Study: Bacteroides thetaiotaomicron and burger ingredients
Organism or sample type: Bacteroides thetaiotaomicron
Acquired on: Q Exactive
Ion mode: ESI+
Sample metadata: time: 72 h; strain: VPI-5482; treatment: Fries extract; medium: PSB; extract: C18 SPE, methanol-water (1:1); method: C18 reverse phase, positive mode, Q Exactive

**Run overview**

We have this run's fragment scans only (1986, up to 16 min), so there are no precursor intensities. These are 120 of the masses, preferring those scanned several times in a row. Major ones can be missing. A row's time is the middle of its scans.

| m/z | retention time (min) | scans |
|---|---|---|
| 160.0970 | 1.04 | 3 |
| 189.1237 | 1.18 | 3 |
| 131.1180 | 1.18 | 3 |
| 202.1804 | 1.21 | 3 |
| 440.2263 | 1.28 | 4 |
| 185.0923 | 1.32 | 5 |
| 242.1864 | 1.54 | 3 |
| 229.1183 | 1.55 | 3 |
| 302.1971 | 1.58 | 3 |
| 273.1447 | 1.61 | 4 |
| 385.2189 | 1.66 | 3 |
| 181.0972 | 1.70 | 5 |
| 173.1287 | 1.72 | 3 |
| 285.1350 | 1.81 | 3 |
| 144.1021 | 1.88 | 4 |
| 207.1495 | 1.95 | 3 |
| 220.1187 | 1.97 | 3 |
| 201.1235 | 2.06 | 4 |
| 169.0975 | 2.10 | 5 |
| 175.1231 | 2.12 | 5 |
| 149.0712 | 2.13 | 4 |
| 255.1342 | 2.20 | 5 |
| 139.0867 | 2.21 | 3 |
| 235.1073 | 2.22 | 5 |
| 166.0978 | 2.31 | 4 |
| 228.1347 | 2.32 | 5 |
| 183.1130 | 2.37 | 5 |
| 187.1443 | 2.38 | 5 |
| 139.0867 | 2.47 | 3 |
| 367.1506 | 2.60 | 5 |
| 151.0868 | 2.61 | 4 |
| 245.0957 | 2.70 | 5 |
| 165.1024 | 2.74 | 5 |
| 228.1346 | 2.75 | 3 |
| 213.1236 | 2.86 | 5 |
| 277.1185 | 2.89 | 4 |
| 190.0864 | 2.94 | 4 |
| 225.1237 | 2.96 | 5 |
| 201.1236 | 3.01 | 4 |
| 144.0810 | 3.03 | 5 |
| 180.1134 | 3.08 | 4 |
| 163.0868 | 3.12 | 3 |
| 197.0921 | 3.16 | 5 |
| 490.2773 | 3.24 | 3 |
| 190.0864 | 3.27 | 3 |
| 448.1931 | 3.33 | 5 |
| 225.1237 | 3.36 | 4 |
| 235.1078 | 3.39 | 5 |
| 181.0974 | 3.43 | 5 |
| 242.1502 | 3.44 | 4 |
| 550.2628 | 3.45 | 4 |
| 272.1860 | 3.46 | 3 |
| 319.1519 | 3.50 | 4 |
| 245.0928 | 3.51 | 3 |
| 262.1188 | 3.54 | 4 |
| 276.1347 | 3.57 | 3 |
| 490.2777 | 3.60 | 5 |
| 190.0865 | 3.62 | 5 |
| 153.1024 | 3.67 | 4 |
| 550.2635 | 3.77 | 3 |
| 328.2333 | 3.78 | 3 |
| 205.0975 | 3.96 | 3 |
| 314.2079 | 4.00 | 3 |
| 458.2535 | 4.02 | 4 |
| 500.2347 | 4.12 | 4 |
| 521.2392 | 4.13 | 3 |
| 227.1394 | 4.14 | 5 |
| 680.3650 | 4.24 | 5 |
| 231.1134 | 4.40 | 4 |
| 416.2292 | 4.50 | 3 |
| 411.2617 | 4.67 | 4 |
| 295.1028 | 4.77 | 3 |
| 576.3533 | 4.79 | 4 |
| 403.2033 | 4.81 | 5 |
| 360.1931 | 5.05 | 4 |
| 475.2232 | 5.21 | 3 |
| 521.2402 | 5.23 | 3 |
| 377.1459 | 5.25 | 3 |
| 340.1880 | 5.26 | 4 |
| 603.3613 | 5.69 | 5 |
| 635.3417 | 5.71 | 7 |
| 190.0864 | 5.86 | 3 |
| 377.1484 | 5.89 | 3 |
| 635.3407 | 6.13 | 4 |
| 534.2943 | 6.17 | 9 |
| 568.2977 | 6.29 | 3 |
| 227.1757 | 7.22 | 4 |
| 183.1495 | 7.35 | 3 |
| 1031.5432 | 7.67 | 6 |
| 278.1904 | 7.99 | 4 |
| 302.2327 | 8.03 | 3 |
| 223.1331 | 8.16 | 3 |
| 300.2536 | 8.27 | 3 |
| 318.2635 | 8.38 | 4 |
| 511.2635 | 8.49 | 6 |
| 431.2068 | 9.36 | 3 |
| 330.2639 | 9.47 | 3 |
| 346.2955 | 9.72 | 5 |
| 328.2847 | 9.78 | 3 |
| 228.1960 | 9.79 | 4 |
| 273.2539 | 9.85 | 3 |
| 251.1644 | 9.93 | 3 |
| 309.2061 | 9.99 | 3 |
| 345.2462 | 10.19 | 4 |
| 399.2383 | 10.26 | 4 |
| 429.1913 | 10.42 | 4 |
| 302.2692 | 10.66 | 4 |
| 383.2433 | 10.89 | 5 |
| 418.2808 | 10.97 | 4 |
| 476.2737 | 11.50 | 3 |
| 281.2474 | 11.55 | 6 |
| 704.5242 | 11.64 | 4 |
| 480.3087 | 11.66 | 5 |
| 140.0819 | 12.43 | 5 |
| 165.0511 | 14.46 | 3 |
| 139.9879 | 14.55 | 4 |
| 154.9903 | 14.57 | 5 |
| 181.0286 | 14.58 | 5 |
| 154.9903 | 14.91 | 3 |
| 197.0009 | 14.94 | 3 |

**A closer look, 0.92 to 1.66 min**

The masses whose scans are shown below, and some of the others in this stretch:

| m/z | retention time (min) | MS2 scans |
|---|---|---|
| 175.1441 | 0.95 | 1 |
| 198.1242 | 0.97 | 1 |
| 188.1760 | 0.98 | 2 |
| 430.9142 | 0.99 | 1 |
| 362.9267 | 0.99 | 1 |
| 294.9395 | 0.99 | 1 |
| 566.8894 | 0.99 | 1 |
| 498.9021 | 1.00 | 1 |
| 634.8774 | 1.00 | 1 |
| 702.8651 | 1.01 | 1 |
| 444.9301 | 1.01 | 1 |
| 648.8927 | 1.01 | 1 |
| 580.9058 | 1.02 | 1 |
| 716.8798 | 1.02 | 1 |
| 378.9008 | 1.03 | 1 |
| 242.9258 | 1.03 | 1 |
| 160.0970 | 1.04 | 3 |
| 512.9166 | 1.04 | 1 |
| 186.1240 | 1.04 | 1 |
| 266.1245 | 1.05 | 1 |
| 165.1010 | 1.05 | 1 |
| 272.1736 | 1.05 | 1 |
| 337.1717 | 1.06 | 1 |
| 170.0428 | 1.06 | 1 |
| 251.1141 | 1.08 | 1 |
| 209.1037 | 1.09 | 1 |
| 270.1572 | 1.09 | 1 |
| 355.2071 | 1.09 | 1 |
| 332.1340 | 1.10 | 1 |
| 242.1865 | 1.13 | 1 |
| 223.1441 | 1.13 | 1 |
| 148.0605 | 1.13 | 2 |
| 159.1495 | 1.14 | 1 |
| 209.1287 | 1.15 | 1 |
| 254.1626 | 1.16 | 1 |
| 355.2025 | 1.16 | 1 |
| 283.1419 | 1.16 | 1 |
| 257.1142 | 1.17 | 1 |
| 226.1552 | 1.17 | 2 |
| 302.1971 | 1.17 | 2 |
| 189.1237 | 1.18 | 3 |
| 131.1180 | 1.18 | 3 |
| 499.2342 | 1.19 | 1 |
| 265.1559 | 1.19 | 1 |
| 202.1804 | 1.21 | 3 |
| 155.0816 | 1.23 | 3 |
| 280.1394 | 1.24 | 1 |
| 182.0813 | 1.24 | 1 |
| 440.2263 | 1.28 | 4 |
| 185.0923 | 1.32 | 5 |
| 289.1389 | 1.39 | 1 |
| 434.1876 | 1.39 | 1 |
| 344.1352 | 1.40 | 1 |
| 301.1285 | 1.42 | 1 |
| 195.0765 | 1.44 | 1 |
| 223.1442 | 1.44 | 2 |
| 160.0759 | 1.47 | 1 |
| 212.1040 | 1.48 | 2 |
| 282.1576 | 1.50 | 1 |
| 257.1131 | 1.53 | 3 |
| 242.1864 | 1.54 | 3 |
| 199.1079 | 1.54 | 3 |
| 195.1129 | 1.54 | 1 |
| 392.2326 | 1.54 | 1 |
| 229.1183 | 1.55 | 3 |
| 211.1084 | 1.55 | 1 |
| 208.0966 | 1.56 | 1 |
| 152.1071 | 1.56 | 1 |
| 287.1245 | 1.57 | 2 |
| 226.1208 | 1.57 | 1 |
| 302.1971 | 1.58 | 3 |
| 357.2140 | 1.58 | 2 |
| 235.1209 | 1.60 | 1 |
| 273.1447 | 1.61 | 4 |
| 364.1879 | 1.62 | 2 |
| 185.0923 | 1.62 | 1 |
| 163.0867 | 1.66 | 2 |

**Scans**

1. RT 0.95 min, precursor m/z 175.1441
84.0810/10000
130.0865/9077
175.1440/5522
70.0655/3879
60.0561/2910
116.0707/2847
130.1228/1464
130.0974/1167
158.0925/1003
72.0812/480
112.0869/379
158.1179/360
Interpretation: Ion formula C8H19N2O2+; adduct and structure open. Estimated probability 1.00. Likely class: Carboxylic acids and derivatives.
Peak assignments:
- 175.1440 C8H19N2O2+ precursor
- 130.1228 C7H16NO+ loss of CH3NO
- 130.0865 C6H12NO2+ loss of C2H7N
- 116.0707 C5H10NO2+ loss of C3H9N
- 84.0810 C5H10N+ loss of C3H9NO2
- 72.0812 C4H10N+
- 70.0655 C4H8N+

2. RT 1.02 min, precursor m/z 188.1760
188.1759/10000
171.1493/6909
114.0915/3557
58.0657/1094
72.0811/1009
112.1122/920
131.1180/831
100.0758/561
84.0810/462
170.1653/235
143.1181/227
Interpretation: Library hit: N8-Acetylspermidine; C9H21N3O; [M+H]+; CC(O)=NCCCCNCCCN.
Peak assignments:
- 188.1759 C9H22N3O+ precursor
- 171.1493 C9H19N2O+ loss of NH3
- 170.1653 C9H20N3+ loss of H2O
- 143.1181 C7H15N2O+ loss of C2H7N
- 131.1180 C6H15N2O+ loss of C3H7N
- 114.0915 C6H12NO+ loss of C3H10N2
- 112.1122 C7H14N+ loss of C2H8N2O
- 100.0758 C5H10NO+ loss of C4H12N2
- 84.0810 C5H10N+
- 72.0811 C4H10N+
- 58.0657 C3H8N+

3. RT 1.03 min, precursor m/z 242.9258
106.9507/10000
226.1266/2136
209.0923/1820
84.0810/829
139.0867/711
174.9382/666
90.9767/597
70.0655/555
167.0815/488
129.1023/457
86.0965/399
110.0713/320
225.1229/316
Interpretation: Reads as inorganic or metal-containing ion. Estimated probability 0.80.

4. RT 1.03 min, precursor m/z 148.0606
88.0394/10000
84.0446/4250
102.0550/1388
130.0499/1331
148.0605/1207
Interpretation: [M+H]+ of C5H9NO4; best candidate, uncertain: glutamic acid, NC(CCC(=O)O)C(=O)O. Estimated probability 0.51. Likely class: Carboxylic acids and derivatives.
Chance of each structure for C5H9NO4 [M+H]+:
- glutamic acid, NC(CCC(=O)O)C(=O)O 0.51
- CC(N)(CC(=O)O)C(=O)O 0.08
- 3-Aminopentanedioic acid, NC(CC(=O)O)CC(=O)O 0.07
- N-methyl-d-aspartic acid, CNC(CC(=O)O)C(=O)O 0.03
- other 0.31
Peak assignments:
- 148.0605 C5H10NO4+ precursor
- 130.0499 C5H8NO3+ loss of H2O
- 102.0550 C4H8NO2+ loss of CH2O2
- 88.0394 C3H6NO2+ loss of C2H4O2
- 84.0446 C4H6NO+ loss of CH2O2 + H2O

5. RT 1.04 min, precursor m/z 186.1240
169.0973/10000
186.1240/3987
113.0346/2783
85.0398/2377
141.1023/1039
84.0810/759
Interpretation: Ion formula C8H16N3O2+; adduct and structure open. Estimated probability 0.99. Likely class: Carboxylic acids and derivatives.
Chance of each structure for C8H15N3O2 [M+H]+:
- NCCCCC1NC(=O)CNC1=O 0.34
- other 0.66
Peak assignments:
- 186.1240 C8H16N3O2+ precursor
- 169.0973 C8H13N2O2+ loss of NH3
- 141.1023 C7H13N2O+ loss of CH3NO
- 113.0346 C4H5N2O2+ loss of C4H11N
- 85.0398 C3H5N2O+
- 84.0810 C5H10N+

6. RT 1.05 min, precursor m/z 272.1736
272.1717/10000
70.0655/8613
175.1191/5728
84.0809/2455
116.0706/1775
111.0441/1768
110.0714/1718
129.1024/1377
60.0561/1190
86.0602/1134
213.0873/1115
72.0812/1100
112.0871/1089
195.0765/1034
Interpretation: C11H22N5O3+; most likely C11H21N5O3 as [M+H]+. No structure assigned. Estimated probability 0.94. Likely class: Carboxylic acids and derivatives.
Chance of each structure for C11H21N5O3 [M+H]+:
- NC(N)=NCCCC(N)C(=O)N1CCCC1C(=O)O 0.26
- Prolylarginine, N=C(N)NCCCC(NC(=O)C1CCCN1)C(=O)O 0.11
- other 0.63
Peak assignments:
- 272.1717 C11H22N5O3+ precursor
- 175.1191 C6H15N4O2+ loss of C5H7NO
- 129.1024 C6H13N2O+
- 116.0706 C5H10NO2+
- 112.0871 C5H10N3+
- 111.0441 C6H7O2+
- 110.0714 C5H8N3+
- 86.0602 C4H8NO+
- 84.0809 C5H10N+
- 72.0812 C4H10N+
- 70.0655 C4H8N+

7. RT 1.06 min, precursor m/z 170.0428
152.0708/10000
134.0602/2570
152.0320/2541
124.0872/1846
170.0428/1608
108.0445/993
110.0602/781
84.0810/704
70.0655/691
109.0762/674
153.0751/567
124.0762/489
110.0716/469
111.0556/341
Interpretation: Elutes with scan 4, and together they fit one molecule, C5H9NO4, as [M+H]+ there and [M+Na]+ here. That would make the ion C5H9NNaO4+.

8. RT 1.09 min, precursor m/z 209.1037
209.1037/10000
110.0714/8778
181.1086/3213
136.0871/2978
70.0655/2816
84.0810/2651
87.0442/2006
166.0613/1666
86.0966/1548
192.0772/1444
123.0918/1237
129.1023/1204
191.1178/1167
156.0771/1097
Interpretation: Ion formula C9H13N4O2+; adduct and structure open. Estimated probability 1.00. Likely class: Carboxylic acids and derivatives.
Peak assignments:
- 209.1037 C9H13N4O2+ precursor
- 192.0772 C9H10N3O2+ loss of NH3
- 181.1086 C8H13N4O+ loss of CO
- 166.0613 C7H8N3O2+ loss of C2H5N
- 156.0771 C6H10N3O2+ loss of C3H3N
- 136.0871 C7H10N3+ loss of C2H3NO2
- 123.0918 C7H11N2+ loss of C2H2N2O2
- 110.0714 C5H8N3+ loss of C4H5NO2
- 87.0442 C4H7O2+
- 84.0810 C5H10N+
- 70.0655 C4H8N+

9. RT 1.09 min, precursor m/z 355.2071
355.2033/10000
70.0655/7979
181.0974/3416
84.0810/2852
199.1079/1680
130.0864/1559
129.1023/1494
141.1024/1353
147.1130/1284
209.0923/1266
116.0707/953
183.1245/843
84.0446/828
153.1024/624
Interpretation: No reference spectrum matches. Formula candidates: C14H31N2O8+ 0.41; C15H35N2O3S2+ 0.10. Low-mass fragments fit 153.1024 C8H13N2O+, 147.1130 C6H15N2O2+, 141.1024 C7H13N2O+, 130.0864 C6H12NO2+, 129.1023 C6H13N2O+, 116.0707 C5H10NO2+, 84.0810 C5H10N+, 84.0446 C4H6NO+, 70.0655 C4H8N+. Often a marker: 84.0810 (lysine or pipecolate immonium), 70.0655 (proline immonium); isomers are possible.

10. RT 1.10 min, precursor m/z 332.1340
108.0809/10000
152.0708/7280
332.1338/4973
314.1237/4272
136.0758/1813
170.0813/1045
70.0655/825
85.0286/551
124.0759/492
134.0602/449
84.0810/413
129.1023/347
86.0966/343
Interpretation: Ion formula C14H22NO8+; adduct and structure open. Estimated probability 1.00. Likely class: Pyridines and derivatives.
Peak assignments:
- 332.1338 C14H22NO8+ precursor
- 314.1237 C14H20NO7+ loss of H2O
- 170.0813 C8H12NO3+
- 152.0708 C8H10NO2+
- 136.0758 C8H10NO+
- 134.0602 C8H8NO+
- 124.0759 C7H10NO+
- 108.0809 C7H10N+
- 85.0286 C4H5O2+
- 84.0810 C5H10N+
- 70.0655 C4H8N+

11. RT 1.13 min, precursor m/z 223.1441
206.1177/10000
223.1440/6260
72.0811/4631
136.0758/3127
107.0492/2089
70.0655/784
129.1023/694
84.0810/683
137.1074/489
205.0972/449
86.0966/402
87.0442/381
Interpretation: Ion formula C12H19N2O2+; adduct and structure open. Estimated probability 0.99.
Peak assignments:
- 223.1440 C12H19N2O2+ precursor
- 206.1177 C12H16NO2+ loss of NH3
- 137.1074 C8H13N2+ loss of C4H6O2
- 136.0758 C8H10NO+ loss of C4H9NO
- 129.1023 C6H13N2O+ loss of C6H6O
- 107.0492 C7H7O+
- 86.0966 C5H12N+
- 84.0810 C5H10N+
- 72.0811 C4H10N+
- 70.0655 C4H8N+

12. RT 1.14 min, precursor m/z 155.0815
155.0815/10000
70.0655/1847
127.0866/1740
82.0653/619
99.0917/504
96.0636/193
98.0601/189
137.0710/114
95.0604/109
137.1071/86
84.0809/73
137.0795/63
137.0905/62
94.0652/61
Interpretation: [M+H]+ of C7H10N2O2; probably Cyclo-prolylglycine, O=C1NCC(=O)N2CCCC12 or a near isomer. Estimated probability 0.76. Likely class: Carboxylic acids and derivatives.
Peak assignments:
- 155.0815 C7H11N2O2+ precursor
- 137.0710 C7H9N2O+ loss of H2O
- 127.0866 C6H11N2O+ loss of CO
- 99.0917 C5H11N2+ loss of C2O2
- 98.0601 C5H8NO+ loss of C2H3NO
- 95.0604 C5H7N2+ loss of C2H4O2
- 82.0653 C5H8N+ loss of C2H3NO2
- 70.0655 C4H8N+ loss of C3H3NO2

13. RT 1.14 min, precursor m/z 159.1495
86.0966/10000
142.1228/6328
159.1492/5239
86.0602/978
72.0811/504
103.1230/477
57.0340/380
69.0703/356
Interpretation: [M+H]+ of C3:0 Cadaverine (C8H18N2O); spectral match. CCC(=O)NCCCCCN.
Peak assignments:
- 159.1492 C8H19N2O+ precursor
- 142.1228 C8H16NO+ loss of NH3
- 103.1230 C5H15N2+ loss of C3H4O
- 86.0966 C5H12N+ loss of C3H7NO
- 86.0602 C4H8NO+ loss of C4H11N
- 69.0703 C5H9+ loss of C3H10N2O
- 57.0340 C3H5O+

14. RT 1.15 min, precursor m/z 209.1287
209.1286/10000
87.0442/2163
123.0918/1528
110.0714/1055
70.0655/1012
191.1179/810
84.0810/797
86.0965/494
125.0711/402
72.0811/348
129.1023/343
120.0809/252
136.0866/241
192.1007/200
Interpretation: Ion formula C11H17N2O2+; adduct and structure open. A better scan would help confirm this. Estimated probability 0.90.
Peak assignments:
- 209.1286 C11H17N2O2+ precursor
- 191.1179 C11H15N2O+ loss of H2O
- 129.1023 C6H13N2O+ loss of C5H4O
- 125.0711 C6H9N2O+ loss of C5H8O
- 123.0918 C7H11N2+ loss of C4H6O2
- 120.0809 C8H10N+ loss of C3H7NO2
- 87.0442 C4H7O2+
- 86.0965 C5H12N+
- 84.0810 C5H10N+
- 72.0811 C4H10N+
- 70.0655 C4H8N+

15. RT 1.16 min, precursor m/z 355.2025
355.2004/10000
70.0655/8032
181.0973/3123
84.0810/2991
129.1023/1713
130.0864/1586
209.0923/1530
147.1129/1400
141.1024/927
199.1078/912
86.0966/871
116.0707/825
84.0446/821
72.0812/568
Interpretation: Precursor ion composition C21H27N2O3+; no structure assigned.
Peak assignments:
- 355.2004 C21H27N2O3+ precursor
- 209.0923 C10H13N2O3+
- 199.1078 C9H15N2O3+
- 181.0973 C9H13N2O2+
- 147.1129 C6H15N2O2+
- 141.1024 C7H13N2O+
- 130.0864 C6H12NO2+
- 129.1023 C6H13N2O+
- 116.0707 C5H10NO2+
- 86.0966 C5H12N+
- 84.0810 C5H10N+
- 84.0446 C4H6NO+
- 72.0812 C4H10N+
- 70.0655 C4H8N+

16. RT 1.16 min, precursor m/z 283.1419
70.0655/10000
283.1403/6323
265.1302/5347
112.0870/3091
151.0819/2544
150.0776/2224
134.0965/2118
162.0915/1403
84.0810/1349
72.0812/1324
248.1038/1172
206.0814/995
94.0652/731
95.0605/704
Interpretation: C12H19N4O4+; most likely C12H18N4O4 as [M+H]+. No structure assigned. Estimated probability 0.90.
Chance of each structure for C12H18N4O4 [M+H]+:
- N=C(N)NCCCC(C(=O)O)n1c(C=O)ccc1CO (in silico) 0.13
- NC(N)=NCCCC(N=Cc1ccc(CO)o1)C(=O)O 0.09
- other 0.78
Peak assignments:
- 283.1403 C12H19N4O4+ precursor
- 265.1302 C12H17N4O3+ loss of H2O
- 248.1038 C12H14N3O3+ loss of H2O + NH3
- 206.0814 C11H12NO3+ loss of CH7N3O
- 162.0915 C10H12NO+
- 134.0965 C9H12N+
- 112.0870 C5H10N3+
- 95.0605 C5H7N2+
- 94.0652 C6H8N+
- 84.0810 C5H10N+
- 72.0812 C4H10N+
- 70.0655 C4H8N+

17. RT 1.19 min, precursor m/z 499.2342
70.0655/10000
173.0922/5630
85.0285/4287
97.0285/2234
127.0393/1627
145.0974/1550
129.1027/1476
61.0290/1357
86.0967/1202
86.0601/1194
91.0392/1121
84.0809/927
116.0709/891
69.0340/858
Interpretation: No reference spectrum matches. Formula candidates: C29H31N4O4+ 0.10. Low-mass fragments fit 173.0922 C7H13N2O3+, 145.0974 C6H13N2O2+, 129.1027 C6H13N2O+, 127.0393 C6H7O3+, 116.0709 C5H10NO2+, 97.0285 C5H5O2+, 91.0392 C3H7O3+, 86.0967 C5H12N+, 86.0601 C4H8NO+, 85.0285 C4H5O2+, 84.0809 C5H10N+, 70.0655 C4H8N+, 69.0340 C4H5O+, 61.0290 C2H5O2+. Often a marker: 70.0655 (proline immonium); isomers are possible.

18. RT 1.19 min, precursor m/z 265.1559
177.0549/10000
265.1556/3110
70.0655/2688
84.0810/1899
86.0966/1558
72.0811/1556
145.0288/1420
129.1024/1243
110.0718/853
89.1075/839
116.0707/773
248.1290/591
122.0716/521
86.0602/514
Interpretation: [M+H]+ of C14H20N2O3; best candidate, uncertain: Feruloylputrescine, COc1cc(C=CC(=O)NCCCCN)ccc1O. Estimated probability 0.51.
Chance of each structure for C14H20N2O3 [M+H]+:
- Feruloylputrescine, COc1cc(C=CC(=O)NCCCCN)ccc1O 0.51
- COc1ccc(C=CC(=O)NCCCCN)cc1O 0.13
- other 0.36
Peak assignments:
- 265.1556 C14H21N2O3+ precursor
- 248.1290 C14H18NO3+ loss of NH3
- 177.0549 C10H9O3+ loss of C4H12N2
- 145.0288 C9H5O2+
- 129.1024 C6H13N2O+
- 116.0707 C5H10NO2+
- 89.1075 C4H13N2+
- 86.0966 C5H12N+
- 86.0602 C4H8NO+
- 84.0810 C5H10N+
- 72.0811 C4H10N+
- 70.0655 C4H8N+

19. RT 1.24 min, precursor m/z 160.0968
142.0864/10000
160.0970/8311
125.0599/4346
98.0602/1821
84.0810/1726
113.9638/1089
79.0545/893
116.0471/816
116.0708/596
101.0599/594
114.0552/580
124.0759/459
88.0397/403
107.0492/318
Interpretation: Ion formula C7H14NO3+; adduct and structure open. Estimated probability 0.99.
Peak assignments:
- 160.0970 C7H14NO3+ precursor
- 142.0864 C7H12NO2+ loss of H2O
- 125.0599 C7H9O2+ loss of H2O + NH3
- 124.0759 C7H10NO+ loss of 2 H2O
- 116.0708 C5H10NO2+ loss of C2H4O
- 114.0552 C5H8NO2+ loss of C2H6O
- 101.0599 C5H9O2+ loss of C2H5NO
- 98.0602 C5H8NO+ loss of C2H6O2
- 88.0397 C3H6NO2+ loss of C4H8O
- 84.0810 C5H10N+ loss of C2H4O3
- 79.0545 C6H7+

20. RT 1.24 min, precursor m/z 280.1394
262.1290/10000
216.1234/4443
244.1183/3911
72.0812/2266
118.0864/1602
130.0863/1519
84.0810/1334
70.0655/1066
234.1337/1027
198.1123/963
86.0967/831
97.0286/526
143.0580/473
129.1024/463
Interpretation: Level 3: related to the [M+H]+ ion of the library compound, CC(C)(C)C(N)C(=O)OCC(=O)C(O)C(O)C(O)CO, with -CH2 (-14.0157 Da). Ion C11H22NO7+, neutral C11H21NO7. The scaffold is a hypothesis.
Peak assignments:
- 262.1290 C11H20NO6+ loss of H2O
- 244.1183 C11H18NO5+ loss of 2 H2O
- 234.1337 C10H20NO5+ loss of CH2O2
- 216.1234 C10H18NO4+ loss of CH2O2 + H2O
- 198.1123 C10H16NO3+
- 130.0863 C6H12NO2+
- 118.0864 C5H12NO2+
- 97.0286 C5H5O2+
- 86.0967 C5H12N+
- 84.0810 C5H10N+
- 72.0812 C4H10N+
- 70.0655 C4H8N+

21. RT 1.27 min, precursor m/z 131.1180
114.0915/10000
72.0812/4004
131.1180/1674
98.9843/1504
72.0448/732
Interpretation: [M+H]+ of C6H14N2O; best candidate, uncertain: N-acetylputrescine, CC(=O)NCCCCN. Estimated probability 0.67. Likely class: Carboximidic acids and derivatives.
Chance of each structure for C6H14N2O [M+H]+:
- N-acetylputrescine, CC(=O)NCCCCN 0.67
- other 0.33
Peak assignments:
- 131.1180 C6H15N2O+ precursor
- 114.0915 C6H12NO+ loss of NH3
- 72.0812 C4H10N+ loss of C2H5NO
- 72.0448 C3H6NO+ loss of C3H9N

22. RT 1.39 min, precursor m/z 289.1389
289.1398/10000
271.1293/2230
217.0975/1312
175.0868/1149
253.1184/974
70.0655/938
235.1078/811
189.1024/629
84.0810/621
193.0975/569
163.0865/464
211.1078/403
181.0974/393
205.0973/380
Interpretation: C12H21N2O6+; most likely C12H20N2O6 as [M+H]+. No structure assigned. Estimated probability 0.99. Likely class: Diazines.
Chance of each structure for C12H20N2O6 [M+H]+:
- 4-[6-(2,3,4-trihydroxybutyl)pyrazin-2-yl]butane-1,2,3-triol, OCC(O)C(O)Cc1cncc(CC(O)C(O)CO)n1 0.09
- 4-[5-(2,3,4-trihydroxybutyl)pyrazin-2-yl]butane-1,2,3-triol, OCC(O)C(O)Cc1cnc(CC(O)C(O)CO)cn1 (in silico) 0.08
- 1-[5-(3,4-dihydroxybutyl)pyrazin-2-yl]butane-1,2,3,4-tetrol, OCC(O)CCc1cnc(C(O)C(O)C(O)CO)cn1 0.04
- other 0.79
Peak assignments:
- 289.1398 C12H21N2O6+ precursor
- 271.1293 C12H19N2O5+ loss of H2O
- 253.1184 C12H17N2O4+ loss of 2 H2O
- 235.1078 C12H15N2O3+ loss of 3 H2O
- 217.0975 C12H13N2O2+
- 211.1078 C10H15N2O3+ loss of C2H6O3
- 205.0973 C11H13N2O2+
- 193.0975 C10H13N2O2+
- 189.1024 C11H13N2O+
- 181.0974 C9H13N2O2+
- 175.0868 C10H11N2O+
- 163.0865 C9H11N2O+
- 84.0810 C5H10N+
- 70.0655 C4H8N+

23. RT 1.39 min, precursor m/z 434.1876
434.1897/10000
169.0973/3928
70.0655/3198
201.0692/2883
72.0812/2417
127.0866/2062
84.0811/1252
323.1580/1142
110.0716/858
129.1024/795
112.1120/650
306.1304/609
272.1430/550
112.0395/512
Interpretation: C17H32N5O4S2+; most likely C17H31N5O4S2 as [M+H]+. No structure assigned. Estimated probability 0.84. Likely class: Carboxylic acids and derivatives.
Peak assignments:
- 434.1897 C17H32N5O4S2+ precursor
- 323.1580 C12H27N4O2S2+
- 306.1304 C12H24N3O2S2+
- 272.1430 C12H22N3O2S+
- 169.0973 C8H13N2O2+
- 129.1024 C6H13N2O+
- 127.0866 C6H11N2O+
- 112.1120 C7H14N+
- 112.0395 C5H6NO2+
- 110.0716 C5H8N3+
- 84.0811 C5H10N+
- 72.0812 C4H10N+
- 70.0655 C4H8N+

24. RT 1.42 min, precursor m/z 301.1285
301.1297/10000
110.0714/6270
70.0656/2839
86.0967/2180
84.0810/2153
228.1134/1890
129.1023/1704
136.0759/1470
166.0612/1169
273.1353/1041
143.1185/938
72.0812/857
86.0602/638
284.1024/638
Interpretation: Ion formula C15H17N4O3+; adduct and structure open. Estimated probability 0.96. Likely class: Carboxylic acids and derivatives.
Peak assignments:
- 301.1297 C15H17N4O3+ precursor
- 284.1024 C15H14N3O3+ loss of NH3
- 273.1353 C14H17N4O2+ loss of CO
- 228.1134 C13H14N3O+ loss of C2H3NO2
- 166.0612 C7H8N3O2+
- 136.0759 C8H10NO+
- 110.0714 C5H8N3+
- 86.0967 C5H12N+
- 86.0602 C4H8NO+
- 84.0810 C5H10N+
- 72.0812 C4H10N+
- 70.0656 C4H8N+

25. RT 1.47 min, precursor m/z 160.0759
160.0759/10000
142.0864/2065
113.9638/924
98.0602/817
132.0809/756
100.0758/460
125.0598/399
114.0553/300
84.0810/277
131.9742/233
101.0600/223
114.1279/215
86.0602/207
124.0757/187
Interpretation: Ion formula C10H10NO+; adduct and structure open.

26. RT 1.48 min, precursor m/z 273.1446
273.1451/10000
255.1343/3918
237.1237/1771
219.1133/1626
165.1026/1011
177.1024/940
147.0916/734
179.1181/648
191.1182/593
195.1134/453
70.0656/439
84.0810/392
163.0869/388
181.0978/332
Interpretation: C12H21N2O5+; most likely C12H20N2O5 as [M+H]+. No structure assigned. Estimated probability 0.99.
Chance of each structure for C12H20N2O5 [M+H]+:
- 4-[5-(3,4-dihydroxybutyl)pyrazin-2-yl]butane-1,2,3-triol, OCC(O)CCc1cnc(CC(O)C(O)CO)cn1 0.22
- 1-[6-(4-hydroxybutyl)pyrazin-2-yl]butane-1,2,3,4-tetrol, OCCCCc1cncc(C(O)C(O)C(O)CO)n1 0.06
- 4-[6-(2,3-dihydroxybutyl)pyrazin-2-yl]butane-1,2,3-triol, CC(O)C(O)Cc1cncc(CC(O)C(O)CO)n1 0.04
- 4-[5-(2,3-dihydroxybutyl)pyrazin-2-yl]butane-1,2,3-triol, CC(O)C(O)Cc1cnc(CC(O)C(O)CO)cn1 0.03
- other 0.65
Peak assignments:
- 273.1451 C12H21N2O5+ precursor
- 255.1343 C12H19N2O4+ loss of H2O
- 237.1237 C12H17N2O3+ loss of 2 H2O
- 219.1133 C12H15N2O2+ loss of 3 H2O
- 195.1134 C10H15N2O2+ loss of C2H6O3
- 191.1182 C11H15N2O+
- 181.0978 C9H13N2O2+ loss of C3H8O3
- 179.1181 C10H15N2O+ loss of C2H6O4
- 177.1024 C10H13N2O+
- 165.1026 C9H13N2O+
- 163.0869 C9H11N2O+
- 147.0916 C9H11N2+
- 84.0810 C5H10N+
- 70.0656 C4H8N+

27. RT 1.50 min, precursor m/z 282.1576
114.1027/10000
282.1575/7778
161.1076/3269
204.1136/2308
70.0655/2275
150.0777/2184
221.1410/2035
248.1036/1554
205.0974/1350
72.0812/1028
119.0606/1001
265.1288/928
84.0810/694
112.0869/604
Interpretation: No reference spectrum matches. No confident formula. Low-mass fragments fit 161.1076 C10H13N2+, 150.0777 C6H8N5+, 119.0606 C7H7N2+, 114.1027 C5H12N3+, 112.0869 C5H10N3+, 84.0810 C5H10N+, 72.0812 C4H10N+, 70.0655 C4H8N+. Often a marker: 70.0655 (proline immonium); isomers are possible.

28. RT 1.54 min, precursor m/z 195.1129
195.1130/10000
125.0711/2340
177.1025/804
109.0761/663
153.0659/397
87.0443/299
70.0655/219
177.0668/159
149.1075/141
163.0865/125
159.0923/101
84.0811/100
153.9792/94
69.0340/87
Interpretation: Best ion formula, uncertain: C10H15N2O2+. Estimated probability 0.69.
Peak assignments:
- 195.1130 C10H15N2O2+ precursor
- 177.1025 C10H13N2O+ loss of H2O
- 163.0865 C9H11N2O+ loss of CH4O
- 159.0923 C10H11N2+ loss of 2 H2O
- 153.0659 C7H9N2O2+ loss of C3H6
- 149.1075 C9H13N2+ loss of CH2O2
- 125.0711 C6H9N2O+ loss of C4H6O
- 109.0761 C6H9N2+ loss of C4H6O2
- 87.0443 C4H7O2+
- 84.0811 C5H10N+
- 70.0655 C4H8N+

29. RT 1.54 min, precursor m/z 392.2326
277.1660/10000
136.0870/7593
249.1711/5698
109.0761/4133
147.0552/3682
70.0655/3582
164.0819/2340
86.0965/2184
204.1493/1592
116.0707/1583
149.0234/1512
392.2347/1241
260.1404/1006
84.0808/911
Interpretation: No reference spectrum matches. No confident formula. Low-mass fragments fit 136.0870 C7H10N3+, 116.0707 C5H10NO2+, 109.0761 C6H9N2+, 86.0965 C5H12N+, 84.0808 C5H10N+, 70.0655 C4H8N+. Often a marker: 86.0965 (leucine or isoleucine immonium), 70.0655 (proline immonium); isomers are possible.

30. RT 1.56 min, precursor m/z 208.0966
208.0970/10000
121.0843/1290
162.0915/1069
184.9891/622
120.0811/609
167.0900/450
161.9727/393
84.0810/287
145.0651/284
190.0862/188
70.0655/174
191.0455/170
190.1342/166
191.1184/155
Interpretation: Ion formula C11H14NO3+; adduct and structure open.

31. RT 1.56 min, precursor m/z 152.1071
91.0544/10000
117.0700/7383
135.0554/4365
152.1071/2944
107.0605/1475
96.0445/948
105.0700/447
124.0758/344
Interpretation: Ion formula C9H14NO+; adduct and structure open. Estimated probability 1.00. Likely class: Benzene and substituted derivatives.
Peak assignments:
- 152.1071 C9H14NO+ precursor
- 117.0700 C9H9+ loss of H2O + NH3
- 105.0700 C8H9+ loss of CH5NO
- 96.0445 C5H6NO+ loss of C4H8
- 91.0544 C7H7+ loss of C2H7NO

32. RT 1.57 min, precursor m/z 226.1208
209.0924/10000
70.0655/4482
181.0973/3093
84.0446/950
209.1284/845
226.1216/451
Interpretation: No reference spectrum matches. No confident formula. Low-mass fragments fit 84.0446 C4H6NO+, 70.0655 C4H8N+. Often a marker: 70.0655 (proline immonium); isomers are possible.

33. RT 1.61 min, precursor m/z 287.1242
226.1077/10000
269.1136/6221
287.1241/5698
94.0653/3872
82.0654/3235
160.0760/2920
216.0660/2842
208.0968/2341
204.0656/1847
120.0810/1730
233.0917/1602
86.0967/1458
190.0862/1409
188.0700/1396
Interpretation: C12H19N2O6+; most likely C12H18N2O6 as [M+H]+. No structure assigned. Estimated probability 0.99.
Peak assignments:
- 287.1241 C12H19N2O6+ precursor
- 269.1136 C12H17N2O5+ loss of H2O
- 233.0917 C12H13N2O3+ loss of 3 H2O
- 226.1077 C11H16NO4+ loss of CH3NO2
- 216.0660 C12H10NO3+
- 208.0968 C11H14NO3+ loss of CH5NO3
- 204.0656 C11H10NO3+
- 190.0862 C11H12NO2+
- 188.0700 C11H10NO2+
- 160.0760 C10H10NO+
- 120.0810 C8H10N+
- 94.0653 C6H8N+
- 86.0967 C5H12N+
- 82.0654 C5H8N+

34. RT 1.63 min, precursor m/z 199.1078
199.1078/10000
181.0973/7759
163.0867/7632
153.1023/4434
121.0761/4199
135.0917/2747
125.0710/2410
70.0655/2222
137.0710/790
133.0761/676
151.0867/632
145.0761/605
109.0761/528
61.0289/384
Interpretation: Ion formula C9H15N2O3+; adduct and structure open. Estimated probability 1.00. Likely class: Diazines.
Peak assignments:
- 199.1078 C9H15N2O3+ precursor
- 181.0973 C9H13N2O2+ loss of H2O
- 163.0867 C9H11N2O+ loss of 2 H2O
- 153.1023 C8H13N2O+ loss of CH2O2
- 151.0867 C8H11N2O+ loss of CH4O2
- 145.0761 C9H9N2+ loss of 3 H2O
- 137.0710 C7H9N2O+ loss of C2H6O2
- 135.0917 C8H11N2+ loss of CH2O2 + H2O
- 133.0761 C8H9N2+
- 125.0710 C6H9N2O+ loss of C3H6O2
- 121.0761 C7H9N2+ loss of C2H6O3
- 109.0761 C6H9N2+ loss of C3H6O3
- 70.0655 C4H8N+
- 61.0289 C2H5O2+

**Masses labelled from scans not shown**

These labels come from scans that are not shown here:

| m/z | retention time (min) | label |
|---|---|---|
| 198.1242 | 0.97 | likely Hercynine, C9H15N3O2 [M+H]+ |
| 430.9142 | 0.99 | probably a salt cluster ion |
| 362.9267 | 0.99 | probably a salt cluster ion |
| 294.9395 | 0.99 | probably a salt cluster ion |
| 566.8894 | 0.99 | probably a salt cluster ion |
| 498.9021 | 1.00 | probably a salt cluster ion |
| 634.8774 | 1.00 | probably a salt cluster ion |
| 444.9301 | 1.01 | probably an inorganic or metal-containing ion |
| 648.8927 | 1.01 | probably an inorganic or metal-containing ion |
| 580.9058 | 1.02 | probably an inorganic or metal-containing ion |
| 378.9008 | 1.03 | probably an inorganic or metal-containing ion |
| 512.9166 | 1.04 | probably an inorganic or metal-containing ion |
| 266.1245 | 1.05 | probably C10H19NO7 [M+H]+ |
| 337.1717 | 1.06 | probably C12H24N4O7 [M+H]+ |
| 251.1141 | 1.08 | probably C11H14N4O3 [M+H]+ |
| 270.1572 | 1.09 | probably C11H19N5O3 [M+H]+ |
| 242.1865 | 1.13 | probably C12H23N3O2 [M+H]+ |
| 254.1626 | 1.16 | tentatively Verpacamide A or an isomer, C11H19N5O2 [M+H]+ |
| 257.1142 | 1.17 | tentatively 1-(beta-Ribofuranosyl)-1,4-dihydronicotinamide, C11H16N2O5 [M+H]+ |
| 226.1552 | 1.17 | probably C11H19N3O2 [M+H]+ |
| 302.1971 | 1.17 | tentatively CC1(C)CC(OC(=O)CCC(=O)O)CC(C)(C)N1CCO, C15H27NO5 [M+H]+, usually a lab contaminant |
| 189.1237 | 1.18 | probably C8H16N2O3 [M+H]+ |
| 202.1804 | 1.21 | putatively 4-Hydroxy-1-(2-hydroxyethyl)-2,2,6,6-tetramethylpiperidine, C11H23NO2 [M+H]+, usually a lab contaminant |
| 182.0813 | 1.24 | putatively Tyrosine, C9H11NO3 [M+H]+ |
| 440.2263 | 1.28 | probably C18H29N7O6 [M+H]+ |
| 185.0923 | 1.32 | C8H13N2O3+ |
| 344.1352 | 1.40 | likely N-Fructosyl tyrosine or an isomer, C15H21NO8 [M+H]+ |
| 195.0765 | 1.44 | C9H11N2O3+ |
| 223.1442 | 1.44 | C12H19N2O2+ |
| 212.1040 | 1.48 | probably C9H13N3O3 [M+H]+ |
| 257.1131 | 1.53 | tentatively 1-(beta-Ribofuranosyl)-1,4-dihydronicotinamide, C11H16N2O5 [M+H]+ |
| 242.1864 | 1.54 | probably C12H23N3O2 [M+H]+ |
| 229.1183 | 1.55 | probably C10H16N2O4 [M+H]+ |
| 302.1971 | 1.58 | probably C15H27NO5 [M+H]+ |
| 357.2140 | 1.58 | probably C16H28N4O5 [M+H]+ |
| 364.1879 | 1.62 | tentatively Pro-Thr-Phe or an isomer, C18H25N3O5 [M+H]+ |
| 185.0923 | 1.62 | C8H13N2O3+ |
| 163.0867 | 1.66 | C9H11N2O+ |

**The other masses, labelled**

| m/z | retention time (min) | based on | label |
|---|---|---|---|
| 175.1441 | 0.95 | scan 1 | C8H19N2O2+ |
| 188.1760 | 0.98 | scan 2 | putatively N8-Acetylspermidine, C9H21N3O [M+H]+ |
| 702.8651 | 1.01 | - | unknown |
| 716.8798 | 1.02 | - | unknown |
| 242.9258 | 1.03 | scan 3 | probably an inorganic or metal-containing ion |
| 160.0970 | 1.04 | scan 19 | C7H14NO3+ |
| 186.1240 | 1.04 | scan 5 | C8H16N3O2+ |
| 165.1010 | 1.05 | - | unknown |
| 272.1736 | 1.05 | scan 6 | probably C11H21N5O3 [M+H]+ |
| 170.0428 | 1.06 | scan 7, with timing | probably [M+Na]+ of the molecule that gives 148.0605 (tentatively glutamic acid) |
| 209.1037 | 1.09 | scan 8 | C9H13N4O2+ |
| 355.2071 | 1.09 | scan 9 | unknown |
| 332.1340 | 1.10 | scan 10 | C14H22NO8+ |
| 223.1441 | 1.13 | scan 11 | C12H19N2O2+ |
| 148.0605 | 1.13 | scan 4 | tentatively glutamic acid, C5H9NO4 [M+H]+ |
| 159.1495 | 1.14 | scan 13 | putatively C3:0 Cadaverine, C8H18N2O [M+H]+ |
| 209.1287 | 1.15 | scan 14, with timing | probably [M+H-NH3]+ of the molecule that gives 226.1552 (C11H19N3O2) |
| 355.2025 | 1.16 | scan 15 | C21H27N2O3+ |
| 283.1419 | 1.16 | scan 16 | probably C12H18N4O4 [M+H]+ |
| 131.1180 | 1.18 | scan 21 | tentatively N-acetylputrescine, C6H14N2O [M+H]+ |
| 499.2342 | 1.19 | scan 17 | unknown |
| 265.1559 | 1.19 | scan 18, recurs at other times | tentatively Feruloylputrescine, C14H20N2O3 [M+H]+ (perhaps background, or a peak's tail) |
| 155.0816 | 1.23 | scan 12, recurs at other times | likely Cyclo-prolylglycine or an isomer, C7H10N2O2 [M+H]+ (perhaps background, or a peak's tail) |
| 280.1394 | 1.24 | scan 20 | probably C11H21NO7 [M+H]+ |
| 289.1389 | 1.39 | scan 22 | probably C12H20N2O6 [M+H]+ |
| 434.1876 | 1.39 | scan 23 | probably C17H31N5O4S2 [M+H]+ |
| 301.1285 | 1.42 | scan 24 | C15H17N4O3+ |
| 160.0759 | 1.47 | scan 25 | probably C10H10NO+ |
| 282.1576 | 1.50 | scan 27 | unknown |
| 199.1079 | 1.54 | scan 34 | C9H15N2O3+ |
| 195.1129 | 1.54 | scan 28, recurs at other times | tentatively C10H15N2O2+ (perhaps background, or a peak's tail) |
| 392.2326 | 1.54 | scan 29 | unknown |
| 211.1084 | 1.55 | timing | probably [M+H-H2O]+ of the molecule that gives 229.1183 (C10H16N2O4) |
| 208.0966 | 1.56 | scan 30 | probably C11H14NO3+ |
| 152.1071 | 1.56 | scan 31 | C9H14NO+ |
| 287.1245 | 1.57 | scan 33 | probably C12H18N2O6 [M+H]+ |
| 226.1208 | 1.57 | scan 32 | unknown |
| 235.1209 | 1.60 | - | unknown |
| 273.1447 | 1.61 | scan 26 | probably C12H20N2O5 [M+H]+ |

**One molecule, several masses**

- At 1.13 min, 2 masses probably come from one molecule, tentatively glutamic acid (C5H9NO4): 148.0605 [M+H]+ and 170.0428 [M+Na]+.
- At 1.17 min, 2 masses probably come from one molecule, C11H19N3O2: 226.1552 [M+H]+ and 209.1287 [M+H-NH3]+.
- At 1.55 min, 2 masses probably come from one molecule, C10H16N2O4: 229.1183 [M+H]+ and 211.1084 [M+H-H2O]+.